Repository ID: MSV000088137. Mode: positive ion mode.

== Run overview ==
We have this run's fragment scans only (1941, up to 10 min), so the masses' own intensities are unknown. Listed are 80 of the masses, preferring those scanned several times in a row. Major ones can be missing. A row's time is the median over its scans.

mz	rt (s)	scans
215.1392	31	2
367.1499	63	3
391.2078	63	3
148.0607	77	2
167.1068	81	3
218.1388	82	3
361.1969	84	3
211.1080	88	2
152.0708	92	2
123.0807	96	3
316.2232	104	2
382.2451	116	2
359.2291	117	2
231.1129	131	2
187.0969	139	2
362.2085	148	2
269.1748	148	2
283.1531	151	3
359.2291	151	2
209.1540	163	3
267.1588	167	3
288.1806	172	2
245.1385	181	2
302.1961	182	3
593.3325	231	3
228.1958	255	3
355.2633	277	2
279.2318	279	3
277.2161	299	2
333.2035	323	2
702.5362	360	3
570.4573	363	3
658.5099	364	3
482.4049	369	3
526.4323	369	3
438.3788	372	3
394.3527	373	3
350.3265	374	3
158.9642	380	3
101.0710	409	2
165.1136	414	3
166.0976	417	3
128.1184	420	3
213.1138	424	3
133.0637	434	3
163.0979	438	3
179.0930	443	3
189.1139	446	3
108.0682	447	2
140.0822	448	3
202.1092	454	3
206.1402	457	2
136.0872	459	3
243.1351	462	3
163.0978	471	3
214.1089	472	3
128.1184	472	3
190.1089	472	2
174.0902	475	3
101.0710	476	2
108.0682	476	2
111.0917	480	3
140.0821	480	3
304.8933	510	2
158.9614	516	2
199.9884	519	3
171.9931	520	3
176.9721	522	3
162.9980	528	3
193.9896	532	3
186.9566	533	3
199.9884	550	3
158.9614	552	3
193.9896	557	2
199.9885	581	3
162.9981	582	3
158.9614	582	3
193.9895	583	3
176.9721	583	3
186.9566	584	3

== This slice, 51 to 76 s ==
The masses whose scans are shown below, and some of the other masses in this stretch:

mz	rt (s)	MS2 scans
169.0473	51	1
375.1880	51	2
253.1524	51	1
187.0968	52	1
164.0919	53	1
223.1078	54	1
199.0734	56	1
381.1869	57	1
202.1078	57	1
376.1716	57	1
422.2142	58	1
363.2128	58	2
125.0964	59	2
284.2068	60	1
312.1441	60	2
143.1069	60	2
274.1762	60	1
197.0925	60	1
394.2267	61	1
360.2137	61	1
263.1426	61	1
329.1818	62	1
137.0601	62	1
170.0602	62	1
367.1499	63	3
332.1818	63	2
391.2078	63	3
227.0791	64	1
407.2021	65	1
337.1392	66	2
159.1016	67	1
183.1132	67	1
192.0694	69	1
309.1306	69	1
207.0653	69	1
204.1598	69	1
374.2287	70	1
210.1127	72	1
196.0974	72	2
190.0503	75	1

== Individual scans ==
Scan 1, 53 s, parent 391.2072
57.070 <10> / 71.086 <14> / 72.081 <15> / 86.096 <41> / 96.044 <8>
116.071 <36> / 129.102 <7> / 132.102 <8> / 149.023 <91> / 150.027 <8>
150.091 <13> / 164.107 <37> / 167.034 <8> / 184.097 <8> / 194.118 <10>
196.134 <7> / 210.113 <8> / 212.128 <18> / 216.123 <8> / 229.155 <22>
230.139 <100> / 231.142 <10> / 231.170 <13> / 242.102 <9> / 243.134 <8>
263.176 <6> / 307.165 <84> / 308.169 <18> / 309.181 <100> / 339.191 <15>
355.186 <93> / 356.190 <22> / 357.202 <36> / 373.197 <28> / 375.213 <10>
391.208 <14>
Tentative composition C17H31N2O8+. The call may need more than this one scan.
Fragment ions:
57.070 C4H9+
71.086 C5H11+
72.081 C4H10N+
86.096 C5H12N+
96.044 C5H6NO+
116.071 C5H10NO2+
129.102 C6H13N2O+
132.102 C6H14NO2+
149.023 C8H5O3+
150.091 C9H12NO+
164.107 C10H14NO+
167.034 C8H7O4+
184.097 C9H14NO3+
194.118 C11H16NO2+
196.134 C11H18NO2+
210.113 C11H16NO3+
212.128 C11H18NO3+
216.123 C10H18NO4+
229.155 C11H21N2O3+
230.139 C11H20NO4+
231.170 C11H23N2O3+
242.102 C11H16NO5+
243.134 C11H19N2O4+
263.176 C15H23N2O2+
307.165 C16H23N2O4+
309.181 C16H25N2O4+
355.186 C17H27N2O6+ loss of 2 H2O
373.197 C17H29N2O7+ loss of H2O
391.208 C17H31N2O8+ precursor

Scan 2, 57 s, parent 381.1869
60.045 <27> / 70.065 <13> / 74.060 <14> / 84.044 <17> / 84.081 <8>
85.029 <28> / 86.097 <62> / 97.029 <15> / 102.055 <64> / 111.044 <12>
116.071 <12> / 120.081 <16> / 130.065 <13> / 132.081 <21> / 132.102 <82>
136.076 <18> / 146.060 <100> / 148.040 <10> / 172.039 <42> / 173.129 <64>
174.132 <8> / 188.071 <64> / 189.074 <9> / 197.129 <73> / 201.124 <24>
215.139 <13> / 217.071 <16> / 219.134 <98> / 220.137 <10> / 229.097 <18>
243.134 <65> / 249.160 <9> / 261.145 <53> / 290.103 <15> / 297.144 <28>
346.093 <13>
Likely formula C15H28N2O9 ([M+H]+, ion C15H29N2O9+).
Fragment ions:
60.045 C2H6NO+
70.065 C4H8N+
74.060 C3H8NO+
84.044 C4H6NO+
84.081 C5H10N+
85.029 C4H5O2+
86.097 C5H12N+
97.029 C5H5O2+
102.055 C4H8NO2+
111.044 C6H7O2+
116.071 C5H10NO2+
120.081 C8H10N+
130.065 C9H8N+
132.081 C9H10N+
132.102 C6H14NO2+
136.076 C8H10NO+
146.060 C9H8NO+
148.040 C8H6NO2+
172.039 C10H6NO2+
173.129 C8H17N2O2+
188.071 C11H10NO2+
197.129 C10H17N2O2+
201.124 C9H17N2O3+
215.139 C10H19N2O3+
217.071 C9H13O6+
219.134 C9H19N2O4+
243.134 C11H19N2O4+
249.160 C14H21N2O2+
261.145 C11H21N2O5+
297.144 C14H21N2O5+

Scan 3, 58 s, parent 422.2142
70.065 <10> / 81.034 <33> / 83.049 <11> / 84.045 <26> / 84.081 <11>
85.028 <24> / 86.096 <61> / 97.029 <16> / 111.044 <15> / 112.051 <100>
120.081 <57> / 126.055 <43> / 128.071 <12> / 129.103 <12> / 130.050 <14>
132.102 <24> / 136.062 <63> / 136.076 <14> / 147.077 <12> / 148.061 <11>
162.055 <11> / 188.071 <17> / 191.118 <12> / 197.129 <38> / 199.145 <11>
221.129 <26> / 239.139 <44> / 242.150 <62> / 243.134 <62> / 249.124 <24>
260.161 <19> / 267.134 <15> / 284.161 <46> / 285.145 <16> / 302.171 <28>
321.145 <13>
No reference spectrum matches. No confident formula. Precursor loses C6H10O5 to 260.161, C6H12O6 to 242.150. Small ions: 148.061 C5H10NO4+, 147.077 C5H11N2O3+, 136.076 C8H10NO+, 136.062 C5H6N5+, 132.102 C6H14NO2+, 130.050 C5H8NO3+, 129.103 C6H13N2O+, 128.071 C6H10NO2+, 126.055 C6H8NO2+, 120.081 C8H10N+, 112.051 C4H6N3O+, 111.044 C6H7O2+, 97.029 C5H5O2+, 86.096 C5H12N+, 85.028 C4H5O2+, 84.081 C5H10N+, 84.045 C4H6NO+, 83.049 C5H7O+, 81.034 C5H5O+, 70.065 C4H8N+. Often a marker: 136.062 (protonated adenine), 120.081 (phenylalanine immonium), 86.096 (leucine or isoleucine immonium); isomers are possible.

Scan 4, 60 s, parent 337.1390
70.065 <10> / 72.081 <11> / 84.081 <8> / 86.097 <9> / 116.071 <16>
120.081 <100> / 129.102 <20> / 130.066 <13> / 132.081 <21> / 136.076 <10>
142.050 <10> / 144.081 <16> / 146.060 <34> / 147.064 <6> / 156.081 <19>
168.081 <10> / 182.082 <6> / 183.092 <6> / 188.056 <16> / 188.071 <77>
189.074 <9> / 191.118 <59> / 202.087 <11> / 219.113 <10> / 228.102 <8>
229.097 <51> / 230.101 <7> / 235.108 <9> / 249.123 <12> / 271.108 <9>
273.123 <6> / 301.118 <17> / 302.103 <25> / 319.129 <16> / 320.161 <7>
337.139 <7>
Likely formula C16H20N2O6 ([M+H]+, ion C16H21N2O6+). This scan alone may not settle the call.
Fragment ions:
70.065 C4H8N+
72.081 C4H10N+
84.081 C5H10N+
86.097 C5H12N+
116.071 C5H10NO2+
120.081 C8H10N+
129.102 C6H13N2O+
130.066 C9H8N+
132.081 C9H10N+
136.076 C8H10NO+
142.050 C6H8NO3+
144.081 C10H10N+
146.060 C9H8NO+
156.081 C11H10N+
168.081 C12H10N+
182.082 C9H12NO3+
183.092 C12H11N2+
188.056 C7H10NO5+
188.071 C11H10NO2+
191.118 C11H15N2O+
202.087 C12H12NO2+
219.113 C12H15N2O2+
228.102 C14H14NO2+
229.097 C13H13N2O2+
235.108 C12H15N2O3+
249.123 C13H17N2O3+ loss of C3H4O3
271.108 C15H15N2O3+
273.123 C15H17N2O3+ loss of CH2O2 + H2O
301.118 C16H17N2O4+ loss of 2 H2O
302.103 C16H16NO5+ loss of H2O + NH3
319.129 C16H19N2O5+ loss of H2O
337.139 C16H21N2O6+ precursor
Candidates for C16H20N2O6 [M+H]+, with the chance of each:
NC(Cc1cn(C2OC(CO)C(O)C2O)c2ccccc12)C(=O)O (in silico), p=11%
NC(Cc1cn(C2OCC(O)C(O)C2O)c2ccccc12)C(=O)O, p=5%
NC(Cc1c(C2OCC(O)C(O)C2O)[nH]c2ccccc12)C(=O)O, p=4%
other, p=80%

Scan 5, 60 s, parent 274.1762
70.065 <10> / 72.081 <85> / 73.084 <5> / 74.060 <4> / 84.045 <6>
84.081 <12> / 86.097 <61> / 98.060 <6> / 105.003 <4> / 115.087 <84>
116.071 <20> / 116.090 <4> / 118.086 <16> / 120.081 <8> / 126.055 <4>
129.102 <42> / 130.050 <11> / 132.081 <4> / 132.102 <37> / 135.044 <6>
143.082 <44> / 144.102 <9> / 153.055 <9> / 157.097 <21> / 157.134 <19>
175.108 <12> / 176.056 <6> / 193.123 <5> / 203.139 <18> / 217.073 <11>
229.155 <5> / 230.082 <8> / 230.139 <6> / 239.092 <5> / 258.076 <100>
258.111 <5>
Likely formula C12H23N3O4 ([M+H]+, ion C12H24N3O4+).
Fragment ions:
70.065 C4H8N+
72.081 C4H10N+
84.045 C4H6NO+
84.081 C5H10N+
86.097 C5H12N+
98.060 C5H8NO+
115.087 C5H11N2O+
116.071 C5H10NO2+
118.086 C5H12NO2+
120.081 C8H10N+
126.055 C6H8NO2+
129.102 C6H13N2O+
130.050 C5H8NO3+
132.081 C9H10N+
132.102 C6H14NO2+
135.044 C8H7O2+
143.082 C6H11N2O2+
144.102 C7H14NO2+
157.097 C7H13N2O2+
157.134 C8H17N2O+
175.108 C7H15N2O3+ loss of C5H9NO
203.139 C9H19N2O3+ loss of C3H5NO
229.155 C11H21N2O3+ loss of CH3NO
230.139 C11H20NO4+ loss of CH4N2

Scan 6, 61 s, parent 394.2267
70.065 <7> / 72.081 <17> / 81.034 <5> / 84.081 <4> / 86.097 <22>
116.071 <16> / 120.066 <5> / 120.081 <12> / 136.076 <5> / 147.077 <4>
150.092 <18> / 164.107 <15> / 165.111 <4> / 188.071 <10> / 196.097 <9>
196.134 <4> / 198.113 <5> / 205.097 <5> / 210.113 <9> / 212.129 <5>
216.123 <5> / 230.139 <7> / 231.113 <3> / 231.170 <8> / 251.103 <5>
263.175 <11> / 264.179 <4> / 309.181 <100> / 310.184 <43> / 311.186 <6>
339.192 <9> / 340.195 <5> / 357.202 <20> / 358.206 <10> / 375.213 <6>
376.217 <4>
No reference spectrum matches. No confident formula. Small ions: 164.107 C10H14NO+, 150.092 C9H12NO+, 120.081 C8H10N+, 116.071 C5H10NO2+, 86.097 C5H12N+, 72.081 C4H10N+, 70.065 C4H8N+. Often a marker: 86.097 (leucine or isoleucine immonium); isomers are possible.

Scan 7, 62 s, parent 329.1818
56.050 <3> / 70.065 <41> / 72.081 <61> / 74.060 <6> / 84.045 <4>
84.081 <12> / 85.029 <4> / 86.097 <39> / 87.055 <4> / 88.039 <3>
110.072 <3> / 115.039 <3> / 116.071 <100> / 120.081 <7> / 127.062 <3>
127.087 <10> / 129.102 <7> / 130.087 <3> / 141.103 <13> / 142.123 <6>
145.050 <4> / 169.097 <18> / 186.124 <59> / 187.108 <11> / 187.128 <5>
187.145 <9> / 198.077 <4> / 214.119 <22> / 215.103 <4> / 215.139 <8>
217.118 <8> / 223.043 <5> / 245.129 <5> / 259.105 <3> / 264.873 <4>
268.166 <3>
Tentatively Asn-Val-Pro, CC(C)C(NC(=O)C(N)CC(N)=O)C(=O)N1CCCC1C(=O)O or a related isomer (C14H24N4O5, [M+H]+).
Fragment ions:
70.065 C4H8N+
72.081 C4H10N+
74.060 C3H8NO+
84.045 C4H6NO+
84.081 C5H10N+
85.029 C4H5O2+
86.097 C5H12N+
87.055 C3H7N2O+
116.071 C5H10NO2+
120.081 C8H10N+
127.087 C6H11N2O+
129.102 C6H13N2O+
141.103 C7H13N2O+
142.123 C8H16NO+
145.050 C6H9O4+
169.097 C8H13N2O2+
186.124 C8H16N3O2+
187.108 C8H15N2O3+
187.145 C9H19N2O2+
214.119 C9H16N3O3+
215.139 C10H19N2O3+
217.118 C9H17N2O4+

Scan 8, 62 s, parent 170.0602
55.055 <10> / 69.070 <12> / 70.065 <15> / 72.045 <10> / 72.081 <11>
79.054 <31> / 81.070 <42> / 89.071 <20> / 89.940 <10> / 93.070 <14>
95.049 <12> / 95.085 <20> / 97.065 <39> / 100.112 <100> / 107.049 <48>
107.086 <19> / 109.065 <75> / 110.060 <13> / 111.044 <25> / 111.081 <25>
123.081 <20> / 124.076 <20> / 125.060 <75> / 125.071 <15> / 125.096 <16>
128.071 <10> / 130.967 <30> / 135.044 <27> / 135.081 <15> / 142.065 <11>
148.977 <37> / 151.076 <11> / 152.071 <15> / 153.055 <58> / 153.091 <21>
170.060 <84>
The ion is C11H8NO+. Another ion of the same compound would help confirm this. Some main peaks are unassigned, so the spectrum may be mixed.

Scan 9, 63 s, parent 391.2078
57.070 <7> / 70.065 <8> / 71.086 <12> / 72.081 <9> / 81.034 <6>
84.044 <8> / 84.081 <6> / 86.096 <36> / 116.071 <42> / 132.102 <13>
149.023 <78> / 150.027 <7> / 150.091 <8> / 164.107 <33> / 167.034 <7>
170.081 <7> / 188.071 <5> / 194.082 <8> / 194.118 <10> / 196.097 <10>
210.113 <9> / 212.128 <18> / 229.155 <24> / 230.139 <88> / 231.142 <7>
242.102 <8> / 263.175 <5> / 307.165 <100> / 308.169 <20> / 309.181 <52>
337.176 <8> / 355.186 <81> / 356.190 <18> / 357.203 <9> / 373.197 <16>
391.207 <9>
Tentative composition C17H31N2O8+. The call may need more than this one scan.
Fragment ions:
57.070 C4H9+
70.065 C4H8N+
71.086 C5H11+
72.081 C4H10N+
81.034 C5H5O+
84.044 C4H6NO+
84.081 C5H10N+
86.096 C5H12N+
116.071 C5H10NO2+
132.102 C6H14NO2+
149.023 C8H5O3+
150.091 C9H12NO+
164.107 C10H14NO+
167.034 C8H7O4+
170.081 C8H12NO3+
188.071 C11H10NO2+
194.082 C10H12NO3+
194.118 C11H16NO2+
196.097 C10H14NO3+
210.113 C11H16NO3+
212.128 C11H18NO3+
229.155 C11H21N2O3+
230.139 C11H20NO4+
242.102 C11H16NO5+
263.175 C15H23N2O2+
307.165 C16H23N2O4+
309.181 C16H25N2O4+
337.176 C17H25N2O5+ loss of 3 H2O
355.186 C17H27N2O6+ loss of 2 H2O
373.197 C17H29N2O7+ loss of H2O
391.207 C17H31N2O8+ precursor

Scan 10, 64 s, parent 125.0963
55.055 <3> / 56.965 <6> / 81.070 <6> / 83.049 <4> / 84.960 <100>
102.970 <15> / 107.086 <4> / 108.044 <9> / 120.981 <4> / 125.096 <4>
Likely formula C8H12O ([M+H]+, ion C8H13O+). Some main peaks are unassigned, so the spectrum may be mixed.

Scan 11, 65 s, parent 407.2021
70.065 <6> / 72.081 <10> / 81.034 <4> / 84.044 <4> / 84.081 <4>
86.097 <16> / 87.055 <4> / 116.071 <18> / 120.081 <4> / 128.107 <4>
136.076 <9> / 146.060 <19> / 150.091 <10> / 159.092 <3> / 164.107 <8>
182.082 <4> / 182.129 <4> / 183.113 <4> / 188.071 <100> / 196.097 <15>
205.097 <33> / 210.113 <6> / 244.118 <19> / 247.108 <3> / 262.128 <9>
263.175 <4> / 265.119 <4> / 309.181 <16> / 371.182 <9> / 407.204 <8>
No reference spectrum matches. No confident formula. Small ions: 164.107 C10H14NO+, 150.091 C9H12NO+, 136.076 C8H10NO+, 116.071 C5H10NO2+, 86.097 C5H12N+, 72.081 C4H10N+, 70.065 C4H8N+. Often a marker: 86.097 (leucine or isoleucine immonium); isomers are possible.

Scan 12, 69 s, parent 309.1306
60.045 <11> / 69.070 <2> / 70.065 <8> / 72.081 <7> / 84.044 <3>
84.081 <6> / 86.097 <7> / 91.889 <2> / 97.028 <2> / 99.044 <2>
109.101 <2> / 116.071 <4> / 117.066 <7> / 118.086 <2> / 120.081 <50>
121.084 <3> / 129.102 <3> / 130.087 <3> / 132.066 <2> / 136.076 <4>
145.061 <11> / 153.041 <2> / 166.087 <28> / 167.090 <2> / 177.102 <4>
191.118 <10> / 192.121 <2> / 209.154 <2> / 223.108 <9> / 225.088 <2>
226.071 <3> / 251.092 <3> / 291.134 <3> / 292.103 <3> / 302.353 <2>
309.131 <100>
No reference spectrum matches. Ranked ion formulas (unconfirmed): C12H17N6O4+, score 0.58; C12H25N2O3S2+, score 0.42. The first would be C12H16N6O4 as [M+H]+. If C12H17N6O4+: assigned ions: 177.102 C10H13N2O+, 166.087 C9H12NO2+, 145.061 C5H9N2O3+, 136.076 C8H10NO+, 130.087 C6H12NO2+, 129.102 C6H13N2O+, 120.081 C8H10N+, 118.086 C5H12NO2+, 117.066 C4H9N2O2+, 116.071 C5H10NO2+, 99.044 C5H7O2+, 97.028 C5H5O2+, 86.097 C5H12N+, 84.081 C5H10N+, 84.044 C4H6NO+, 72.081 C4H10N+, 70.065 C4H8N+, 69.070 C5H9+, 60.045 C2H6NO+.

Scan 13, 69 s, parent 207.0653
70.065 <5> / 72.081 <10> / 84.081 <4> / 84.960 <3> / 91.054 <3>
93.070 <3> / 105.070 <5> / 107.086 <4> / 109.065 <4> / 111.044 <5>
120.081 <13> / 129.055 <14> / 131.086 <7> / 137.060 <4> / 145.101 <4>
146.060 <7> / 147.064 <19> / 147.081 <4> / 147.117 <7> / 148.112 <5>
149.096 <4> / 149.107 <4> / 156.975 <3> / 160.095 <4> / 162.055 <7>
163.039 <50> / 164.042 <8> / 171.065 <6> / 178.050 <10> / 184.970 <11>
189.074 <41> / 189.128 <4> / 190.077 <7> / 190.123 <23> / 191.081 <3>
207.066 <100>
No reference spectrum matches. No confident formula. Small ions: 137.060 C8H9O2+, 131.086 C10H11+, 129.055 C6H9O3+, 111.044 C6H7O2+, 109.065 C7H9O+, 105.070 C8H9+, 93.070 C7H9+, 91.054 C7H7+, 72.081 C4H10N+, 70.065 C4H8N+.

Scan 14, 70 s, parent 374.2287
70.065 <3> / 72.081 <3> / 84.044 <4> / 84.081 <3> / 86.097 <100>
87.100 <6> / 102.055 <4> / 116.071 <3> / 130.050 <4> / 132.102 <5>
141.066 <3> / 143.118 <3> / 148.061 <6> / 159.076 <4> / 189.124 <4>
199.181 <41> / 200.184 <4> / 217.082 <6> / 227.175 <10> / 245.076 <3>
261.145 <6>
Likely formula C17H31N3O6 ([M+H]+, ion C17H32N3O6+).
Fragment ions:
86.097 C5H12N+
102.055 C4H8NO2+
130.050 C5H8NO3+
132.102 C6H14NO2+
148.061 C5H10NO4+
189.124 C8H17N2O3+
199.181 C11H23N2O+
217.082 C8H13N2O5+
227.175 C12H23N2O2+
261.145 C11H21N2O5+
Candidates for C17H31N3O6 [M+H]+, with the chance of each:
Leu-Leu-Glu, CC(C)CC(N)C(=O)NC(CC(C)C)C(=O)NC(CCC(=O)O)C(=O)O, p=11%
Ile-Leu-Glu, CCC(C)C(N)C(=O)NC(CC(C)C)C(=O)NC(CCC(=O)O)C(=O)O, p=6%
Ile-Ile-Glu, CCC(C)C(N)C(=O)NC(C(=O)NC(CCC(=O)O)C(=O)O)C(C)CC, p=4%
other, p=79%

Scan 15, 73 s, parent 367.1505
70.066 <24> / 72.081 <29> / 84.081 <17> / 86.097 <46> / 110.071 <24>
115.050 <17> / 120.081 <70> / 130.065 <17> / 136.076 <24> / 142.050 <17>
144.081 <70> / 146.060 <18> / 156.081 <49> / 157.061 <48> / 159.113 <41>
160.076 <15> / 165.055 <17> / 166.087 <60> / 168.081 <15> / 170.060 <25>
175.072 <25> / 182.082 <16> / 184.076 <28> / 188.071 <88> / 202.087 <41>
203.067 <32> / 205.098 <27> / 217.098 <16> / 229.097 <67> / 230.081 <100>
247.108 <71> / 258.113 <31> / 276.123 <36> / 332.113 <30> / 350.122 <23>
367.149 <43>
Tentatively Tryptophan 2-C-mannoside, NC(Cc1c(C2OC(CO)C(O)C(O)C2O)[nH]c2ccccc12)C(=O)O (C17H22N2O7, [M+H]+).
Fragment ions:
70.066 C4H8N+
72.081 C4H10N+
84.081 C5H10N+
86.097 C5H12N+
115.050 C4H7N2O2+
120.081 C8H10N+
130.065 C9H8N+
136.076 C8H10NO+
142.050 C6H8NO3+
144.081 C10H10N+
146.060 C9H8NO+
156.081 C11H10N+
157.061 C6H9N2O3+
159.113 C7H15N2O2+
160.076 C10H10NO+
165.055 C9H9O3+
166.087 C9H12NO2+
168.081 C12H10N+
170.060 C11H8NO+
175.072 C6H11N2O4+
182.082 C9H12NO3+
184.076 C12H10NO+
188.071 C11H10NO2+
202.087 C12H12NO2+
203.067 C7H11N2O5+
205.098 C11H13N2O2+
217.098 C12H13N2O2+
229.097 C13H13N2O2+
230.081 C13H12NO3+
247.108 C13H15N2O3+
258.113 C15H16NO3+
276.123 C15H18NO4+ loss of C2H5NO3
332.113 C17H18NO6+ loss of H2O + NH3
367.149 C17H23N2O7+ precursor
Candidates for C17H22N2O7 [M+H]+, with the chance of each:
Tryptophan 2-C-mannoside, NC(Cc1c(C2OC(CO)C(O)C(O)C2O)[nH]c2ccccc12)C(=O)O, p=52%
1-beta-D-Glucopyranosyl-L-tryptophan, NC(Cc1cn(C2OC(CO)C(O)C(O)C2O)c2ccccc12)C(=O)O, p=12%
O=C(O)C1Cc2c([nH]c3ccccc23)C(C(O)C(O)C(O)C(O)CO)N1, p=7%
NC(Cc1c[nH]c2ccccc12)C(=O)OC1C(O)OC(CO)C(O)C1O, p=3%
other, p=26%

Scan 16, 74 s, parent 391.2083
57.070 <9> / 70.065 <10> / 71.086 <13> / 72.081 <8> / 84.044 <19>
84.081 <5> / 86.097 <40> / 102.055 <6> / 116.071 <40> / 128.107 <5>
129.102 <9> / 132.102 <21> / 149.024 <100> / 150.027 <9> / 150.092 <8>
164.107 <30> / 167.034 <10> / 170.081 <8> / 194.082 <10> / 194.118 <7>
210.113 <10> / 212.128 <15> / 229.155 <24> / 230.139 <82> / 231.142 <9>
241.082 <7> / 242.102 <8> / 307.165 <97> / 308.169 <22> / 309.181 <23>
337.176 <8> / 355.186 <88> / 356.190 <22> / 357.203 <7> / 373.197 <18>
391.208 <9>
Tentative composition C17H31N2O8+. The call may need more than this one scan.
Fragment ions:
57.070 C4H9+
70.065 C4H8N+
71.086 C5H11+
72.081 C4H10N+
84.044 C4H6NO+
84.081 C5H10N+
86.097 C5H12N+
102.055 C4H8NO2+
116.071 C5H10NO2+
128.107 C7H14NO+
129.102 C6H13N2O+
132.102 C6H14NO2+
149.024 C8H5O3+
150.092 C9H12NO+
164.107 C10H14NO+
167.034 C8H7O4+
170.081 C8H12NO3+
194.082 C10H12NO3+
194.118 C11H16NO2+
210.113 C11H16NO3+
212.128 C11H18NO3+
229.155 C11H21N2O3+
230.139 C11H20NO4+
242.102 C11H16NO5+
307.165 C16H23N2O4+
309.181 C16H25N2O4+
337.176 C17H25N2O5+ loss of 3 H2O
355.186 C17H27N2O6+ loss of 2 H2O
373.197 C17H29N2O7+ loss of H2O
391.208 C17H31N2O8+ precursor

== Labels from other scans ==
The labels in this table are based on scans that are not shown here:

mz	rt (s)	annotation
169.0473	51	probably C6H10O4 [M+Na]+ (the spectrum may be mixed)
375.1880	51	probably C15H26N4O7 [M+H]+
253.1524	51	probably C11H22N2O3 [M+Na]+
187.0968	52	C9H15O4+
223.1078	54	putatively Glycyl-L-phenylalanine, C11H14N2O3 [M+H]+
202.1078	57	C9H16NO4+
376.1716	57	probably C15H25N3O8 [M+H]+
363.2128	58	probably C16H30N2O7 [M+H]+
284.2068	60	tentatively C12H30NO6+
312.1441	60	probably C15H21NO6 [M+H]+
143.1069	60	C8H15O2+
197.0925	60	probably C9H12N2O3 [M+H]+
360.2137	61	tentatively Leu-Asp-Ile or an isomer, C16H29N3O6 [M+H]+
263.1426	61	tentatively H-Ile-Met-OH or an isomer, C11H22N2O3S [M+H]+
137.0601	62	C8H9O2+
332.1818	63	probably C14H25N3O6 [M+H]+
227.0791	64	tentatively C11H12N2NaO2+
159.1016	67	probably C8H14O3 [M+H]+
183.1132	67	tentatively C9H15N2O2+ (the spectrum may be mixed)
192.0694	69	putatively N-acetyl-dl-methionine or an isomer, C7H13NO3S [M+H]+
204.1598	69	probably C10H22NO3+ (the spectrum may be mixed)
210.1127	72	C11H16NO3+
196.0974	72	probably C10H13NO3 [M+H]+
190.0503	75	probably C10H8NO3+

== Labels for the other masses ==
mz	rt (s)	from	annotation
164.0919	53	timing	probably [M+NH4]+ of the molecule that gives 169.0473 (C6H10O4)
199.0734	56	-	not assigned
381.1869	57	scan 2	probably C15H28N2O9 [M+H]+
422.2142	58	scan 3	not assigned
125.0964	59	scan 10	probably C8H12O [M+H]+ (the spectrum may be mixed)
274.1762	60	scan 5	probably C12H23N3O4 [M+H]+
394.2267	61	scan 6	not assigned
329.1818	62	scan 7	tentatively Asn-Val-Pro or an isomer, C14H24N4O5 [M+H]+
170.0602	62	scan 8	probably C11H8NO+ (the spectrum may be mixed)
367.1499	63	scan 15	tentatively Tryptophan 2-C-mannoside, C17H22N2O7 [M+H]+
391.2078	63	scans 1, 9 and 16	tentatively C17H31N2O8+
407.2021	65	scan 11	not assigned
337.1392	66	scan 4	probably C16H20N2O6 [M+H]+
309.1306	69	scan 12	not assigned
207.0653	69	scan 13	not assigned
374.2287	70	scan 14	probably C17H31N3O6 [M+H]+

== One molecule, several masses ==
- At 51 s, 2 masses probably come from one molecule, C6H10O4: 169.0473 [M+Na]+ and 164.0919 [M+NH4]+.